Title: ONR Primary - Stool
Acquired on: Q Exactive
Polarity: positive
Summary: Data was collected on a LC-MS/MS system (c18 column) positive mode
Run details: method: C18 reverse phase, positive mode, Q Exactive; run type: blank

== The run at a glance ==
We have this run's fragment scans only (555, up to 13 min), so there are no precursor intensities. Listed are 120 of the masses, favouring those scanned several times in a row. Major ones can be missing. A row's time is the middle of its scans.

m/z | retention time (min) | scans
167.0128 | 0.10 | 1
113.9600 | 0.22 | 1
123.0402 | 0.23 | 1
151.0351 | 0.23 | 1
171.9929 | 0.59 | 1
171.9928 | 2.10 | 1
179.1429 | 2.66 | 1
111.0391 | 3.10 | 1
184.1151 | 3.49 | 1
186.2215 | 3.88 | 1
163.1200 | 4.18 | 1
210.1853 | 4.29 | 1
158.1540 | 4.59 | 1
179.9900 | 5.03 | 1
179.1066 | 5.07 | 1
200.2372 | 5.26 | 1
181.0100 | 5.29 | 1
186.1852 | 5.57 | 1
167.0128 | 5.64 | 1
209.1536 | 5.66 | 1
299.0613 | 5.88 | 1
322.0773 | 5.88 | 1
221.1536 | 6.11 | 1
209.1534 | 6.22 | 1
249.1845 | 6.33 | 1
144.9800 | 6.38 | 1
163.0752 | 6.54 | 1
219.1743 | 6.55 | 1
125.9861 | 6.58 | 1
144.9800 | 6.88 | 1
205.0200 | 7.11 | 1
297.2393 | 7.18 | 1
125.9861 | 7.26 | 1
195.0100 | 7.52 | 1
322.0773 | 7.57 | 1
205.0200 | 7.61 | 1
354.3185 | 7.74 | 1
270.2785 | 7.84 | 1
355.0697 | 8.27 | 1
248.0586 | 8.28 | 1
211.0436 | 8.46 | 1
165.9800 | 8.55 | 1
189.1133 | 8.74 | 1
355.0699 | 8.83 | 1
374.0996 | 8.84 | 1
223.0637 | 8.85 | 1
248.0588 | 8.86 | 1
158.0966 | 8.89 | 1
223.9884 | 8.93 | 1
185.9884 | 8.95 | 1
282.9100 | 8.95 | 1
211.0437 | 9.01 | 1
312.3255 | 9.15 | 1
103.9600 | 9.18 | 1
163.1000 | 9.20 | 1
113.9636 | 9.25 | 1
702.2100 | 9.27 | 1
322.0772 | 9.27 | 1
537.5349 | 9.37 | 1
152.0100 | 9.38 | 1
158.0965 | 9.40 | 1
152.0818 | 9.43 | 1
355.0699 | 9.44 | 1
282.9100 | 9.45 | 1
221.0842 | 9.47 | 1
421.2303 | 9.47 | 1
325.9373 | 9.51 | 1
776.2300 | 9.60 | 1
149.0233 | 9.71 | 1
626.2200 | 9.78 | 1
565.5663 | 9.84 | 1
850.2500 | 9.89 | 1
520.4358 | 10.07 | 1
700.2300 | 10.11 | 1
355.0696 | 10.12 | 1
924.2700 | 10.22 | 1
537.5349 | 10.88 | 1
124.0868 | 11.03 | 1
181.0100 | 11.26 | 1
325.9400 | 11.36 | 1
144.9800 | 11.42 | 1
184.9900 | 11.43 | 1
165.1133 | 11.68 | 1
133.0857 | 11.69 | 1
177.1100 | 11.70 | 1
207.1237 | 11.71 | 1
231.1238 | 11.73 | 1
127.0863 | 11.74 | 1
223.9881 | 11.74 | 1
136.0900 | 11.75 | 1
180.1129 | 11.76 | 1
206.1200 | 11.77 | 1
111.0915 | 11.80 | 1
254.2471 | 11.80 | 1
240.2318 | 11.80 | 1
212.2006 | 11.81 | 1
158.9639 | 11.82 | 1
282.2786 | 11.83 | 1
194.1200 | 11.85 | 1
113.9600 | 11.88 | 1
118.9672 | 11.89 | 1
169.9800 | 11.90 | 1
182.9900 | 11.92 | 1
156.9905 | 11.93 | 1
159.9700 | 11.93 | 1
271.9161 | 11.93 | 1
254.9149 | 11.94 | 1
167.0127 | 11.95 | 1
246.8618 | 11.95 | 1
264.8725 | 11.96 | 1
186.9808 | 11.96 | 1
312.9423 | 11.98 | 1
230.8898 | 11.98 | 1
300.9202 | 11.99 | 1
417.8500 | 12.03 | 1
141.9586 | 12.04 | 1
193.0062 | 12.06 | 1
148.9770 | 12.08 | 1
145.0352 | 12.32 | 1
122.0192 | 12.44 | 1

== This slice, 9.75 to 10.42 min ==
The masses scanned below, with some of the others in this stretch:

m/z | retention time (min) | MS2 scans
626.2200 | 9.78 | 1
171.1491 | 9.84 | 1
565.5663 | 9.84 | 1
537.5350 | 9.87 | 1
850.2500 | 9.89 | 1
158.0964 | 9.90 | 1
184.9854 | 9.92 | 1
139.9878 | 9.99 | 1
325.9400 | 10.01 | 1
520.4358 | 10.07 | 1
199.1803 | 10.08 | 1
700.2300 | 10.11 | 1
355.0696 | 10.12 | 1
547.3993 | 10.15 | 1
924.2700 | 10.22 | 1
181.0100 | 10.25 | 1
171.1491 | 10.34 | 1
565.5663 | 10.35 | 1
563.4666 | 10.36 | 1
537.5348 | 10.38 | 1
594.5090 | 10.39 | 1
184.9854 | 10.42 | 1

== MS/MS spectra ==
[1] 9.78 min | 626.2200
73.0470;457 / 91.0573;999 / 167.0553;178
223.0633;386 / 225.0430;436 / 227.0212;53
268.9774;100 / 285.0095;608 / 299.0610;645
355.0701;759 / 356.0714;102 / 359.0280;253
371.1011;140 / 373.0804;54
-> Likely siloxane background ion.

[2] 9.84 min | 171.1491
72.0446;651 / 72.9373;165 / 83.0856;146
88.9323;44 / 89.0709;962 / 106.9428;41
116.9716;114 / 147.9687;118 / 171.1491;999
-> [M+H]+ of C9H18N2O; best candidate, uncertain: 3-Cyclohexyl-1,1-dimethylurea, CN(C)C(=O)NC1CCCCC1.
Candidates for C9H18N2O [M+H]+, with the chance of each:
  0.58 3-Cyclohexyl-1,1-dimethylurea, CN(C)C(=O)NC1CCCCC1
  0.42 other
Assigned peaks:
  72.0446 C3H6NO+ loss of C6H13N
  83.0856 C6H11+ loss of C3H8N2O
  89.0709 C3H9N2O+ loss of C6H10
  171.1491 precursor

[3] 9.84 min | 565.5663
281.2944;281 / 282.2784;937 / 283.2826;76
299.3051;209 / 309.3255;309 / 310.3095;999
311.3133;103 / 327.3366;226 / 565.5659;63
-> Likely N-[2-(hexadecanoylamino)ethyl]octadecanamide, CCCCCCCCCCCCCCCCCC(=O)NCCNC(=O)CCCCCCCCCCCCCCC or a close isomer (C36H72N2O2, [M+H]+). Class: Fatty Acyls.
Assigned peaks:
  281.2944 C18H37N2+
  282.2784 C18H36NO+
  299.3051 C18H39N2O+
  309.3255 C20H41N2+
  310.3095 C20H40NO+
  327.3366 C20H43N2O+
  565.5659 precursor

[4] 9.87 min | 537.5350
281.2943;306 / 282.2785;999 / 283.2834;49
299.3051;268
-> [M+H]+ of C34H68N2O2; a weak lead is N-[2-(hexadecanoylamino)ethyl]hexadecanamide, CCCCCCCCCCCCCCCC(=O)NCCNC(=O)CCCCCCCCCCCCCCC or something close to it. Class: Fatty Acyls.
Assigned peaks:
  281.2943 C18H37N2+
  282.2785 C18H36NO+
  299.3051 C18H39N2O+

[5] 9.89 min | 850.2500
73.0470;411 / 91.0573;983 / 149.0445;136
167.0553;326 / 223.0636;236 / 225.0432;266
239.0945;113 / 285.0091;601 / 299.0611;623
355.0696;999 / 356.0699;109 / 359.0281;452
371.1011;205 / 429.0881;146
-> Likely siloxane background ion.

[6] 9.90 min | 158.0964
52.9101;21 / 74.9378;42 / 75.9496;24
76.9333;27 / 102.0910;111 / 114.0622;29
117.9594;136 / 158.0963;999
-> Likely inorganic or metal-containing ion. A better scan would help confirm this.

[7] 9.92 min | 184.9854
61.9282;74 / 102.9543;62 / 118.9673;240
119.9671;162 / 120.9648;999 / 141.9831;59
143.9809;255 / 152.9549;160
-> Likely inorganic or metal-containing ion.

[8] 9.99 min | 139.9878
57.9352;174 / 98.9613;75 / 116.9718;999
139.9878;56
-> Likely inorganic or metal-containing ion.

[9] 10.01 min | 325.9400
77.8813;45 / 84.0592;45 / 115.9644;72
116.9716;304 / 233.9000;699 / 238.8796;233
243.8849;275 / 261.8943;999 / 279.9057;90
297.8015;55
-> Likely inorganic or metal-containing ion.

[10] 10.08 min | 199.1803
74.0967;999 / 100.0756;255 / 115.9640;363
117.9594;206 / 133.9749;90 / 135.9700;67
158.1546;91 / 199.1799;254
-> Ion C11H23N2O+, likely [M+H]+ of C11H22N2O; structure open. Class: Organic carbonic acids and derivatives.
Candidates for C11H22N2O [M+H]+, with the chance of each:
  0.46 3-cyclohexyl-1,1-diethylurea, CCN(CC)C(=O)NC1CCCCC1
  0.54 other
Assigned peaks:
  74.0967 C4H12N+ loss of C7H11NO
  100.0756 C5H10NO+ loss of C6H13N
  158.1546 C9H20NO+ loss of C2H3N
  199.1799 precursor

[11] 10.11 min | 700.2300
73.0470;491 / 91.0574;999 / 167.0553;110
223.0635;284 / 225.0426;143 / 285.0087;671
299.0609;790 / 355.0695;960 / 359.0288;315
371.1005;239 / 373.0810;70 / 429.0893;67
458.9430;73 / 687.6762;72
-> Likely siloxane background ion.

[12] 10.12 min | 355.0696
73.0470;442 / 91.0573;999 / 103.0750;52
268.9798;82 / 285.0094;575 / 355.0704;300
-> Likely siloxane background ion.

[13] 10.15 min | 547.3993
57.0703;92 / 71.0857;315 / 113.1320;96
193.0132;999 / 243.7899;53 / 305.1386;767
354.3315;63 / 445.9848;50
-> Ion C33H55O6+, likely [M+H]+ of C33H54O6; structure open. Class: Benzene and substituted derivatives.
Assigned peaks:
  57.0703 C4H9+
  71.0857 C5H11+
  113.1320 C8H17+
  193.0132 C9H5O5+
  305.1386 C17H21O5+

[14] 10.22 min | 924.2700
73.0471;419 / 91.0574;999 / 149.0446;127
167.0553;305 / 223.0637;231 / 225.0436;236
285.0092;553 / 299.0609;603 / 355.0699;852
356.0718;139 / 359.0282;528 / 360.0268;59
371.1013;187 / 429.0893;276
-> Likely siloxane background ion.

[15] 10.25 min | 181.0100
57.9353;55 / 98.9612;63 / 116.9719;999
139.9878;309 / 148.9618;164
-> Likely inorganic or metal-containing ion.

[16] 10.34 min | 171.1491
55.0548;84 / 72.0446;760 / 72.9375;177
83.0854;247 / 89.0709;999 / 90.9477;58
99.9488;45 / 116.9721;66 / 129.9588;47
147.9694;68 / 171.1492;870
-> [M+H]+ of C9H18N2O; best candidate, uncertain: 3-Cyclohexyl-1,1-dimethylurea, CN(C)C(=O)NC1CCCCC1.
Candidates for C9H18N2O [M+H]+, with the chance of each:
  0.58 3-Cyclohexyl-1,1-dimethylurea, CN(C)C(=O)NC1CCCCC1
  0.42 other
Assigned peaks:
  55.0548 C4H7+ loss of C5H12N2O
  72.0446 C3H6NO+ loss of C6H13N
  83.0854 C6H11+ loss of C3H8N2O
  89.0709 C3H9N2O+ loss of C6H10
  171.1492 precursor

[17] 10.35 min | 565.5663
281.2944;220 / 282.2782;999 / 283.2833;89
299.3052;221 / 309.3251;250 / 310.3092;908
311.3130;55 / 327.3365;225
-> Likely N-[2-(hexadecanoylamino)ethyl]octadecanamide, CCCCCCCCCCCCCCCCCC(=O)NCCNC(=O)CCCCCCCCCCCCCCC or a close isomer (C36H72N2O2, [M+H]+). Class: Fatty Acyls.
Assigned peaks:
  281.2944 C18H37N2+
  282.2782 C18H36NO+
  299.3052 C18H39N2O+
  309.3251 C20H41N2+
  310.3092 C20H40NO+
  327.3365 C20H43N2O+

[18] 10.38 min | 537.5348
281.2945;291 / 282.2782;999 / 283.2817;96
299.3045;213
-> [M+H]+ of C34H68N2O2; a weak lead is N-[2-(hexadecanoylamino)ethyl]hexadecanamide, CCCCCCCCCCCCCCCC(=O)NCCNC(=O)CCCCCCCCCCCCCCC or something close to it. Class: Fatty Acyls.
Assigned peaks:
  281.2945 C18H37N2+
  282.2782 C18H36NO+
  299.3045 C18H39N2O+

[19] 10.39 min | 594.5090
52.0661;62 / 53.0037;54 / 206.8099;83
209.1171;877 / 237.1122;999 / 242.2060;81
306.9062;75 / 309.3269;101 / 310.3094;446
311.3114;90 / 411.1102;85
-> Candidate ion formulas, none certain: C36H68NO5+ 0.67. Top candidate: [M+NH4]+ of C36H64O5. Under C36H68NO5+: assigned ions: 310.3094 C20H40NO+, 237.1122 C13H17O4+, 209.1171 C12H17O3+. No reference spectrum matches.

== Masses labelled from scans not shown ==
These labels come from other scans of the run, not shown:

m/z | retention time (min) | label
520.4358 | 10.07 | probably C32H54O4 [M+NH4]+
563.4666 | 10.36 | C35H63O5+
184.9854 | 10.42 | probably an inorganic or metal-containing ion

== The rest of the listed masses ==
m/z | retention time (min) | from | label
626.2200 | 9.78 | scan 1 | probably a siloxane background ion
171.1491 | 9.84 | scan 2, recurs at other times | tentatively 3-Cyclohexyl-1,1-dimethylurea, C9H18N2O [M+H]+ (perhaps background, or a peak's tail)
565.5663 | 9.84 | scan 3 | likely N-[2-(hexadecanoylamino)ethyl]octadecanamide or an isomer, C36H72N2O2 [M+H]+, usually a lab contaminant
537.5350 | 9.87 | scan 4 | tentatively N-[2-(hexadecanoylamino)ethyl]hexadecanamide or an isomer, C34H68N2O2 [M+H]+, usually a lab contaminant
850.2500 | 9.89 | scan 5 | probably a siloxane background ion
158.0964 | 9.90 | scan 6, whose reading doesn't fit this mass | not assigned
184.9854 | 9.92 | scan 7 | probably an inorganic or metal-containing ion
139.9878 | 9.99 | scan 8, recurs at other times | probably an inorganic or metal-containing ion (perhaps background, or a peak's tail)
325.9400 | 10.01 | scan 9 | probably an inorganic or metal-containing ion
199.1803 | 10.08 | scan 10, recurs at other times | probably C11H22N2O [M+H]+ (perhaps background, or a peak's tail)
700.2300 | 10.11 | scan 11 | probably a siloxane background ion
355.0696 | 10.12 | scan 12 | probably a siloxane background ion
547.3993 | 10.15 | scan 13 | probably C33H54O6 [M+H]+
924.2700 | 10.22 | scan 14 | probably a siloxane background ion
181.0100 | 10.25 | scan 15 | probably an inorganic or metal-containing ion
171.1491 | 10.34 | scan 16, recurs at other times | tentatively 3-Cyclohexyl-1,1-dimethylurea, C9H18N2O [M+H]+ (perhaps background, or a peak's tail)
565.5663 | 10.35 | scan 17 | likely N-[2-(hexadecanoylamino)ethyl]octadecanamide or an isomer, C36H72N2O2 [M+H]+, usually a lab contaminant
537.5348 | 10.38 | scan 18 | tentatively N-[2-(hexadecanoylamino)ethyl]hexadecanamide or an isomer, C34H68N2O2 [M+H]+, usually a lab contaminant
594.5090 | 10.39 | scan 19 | not assigned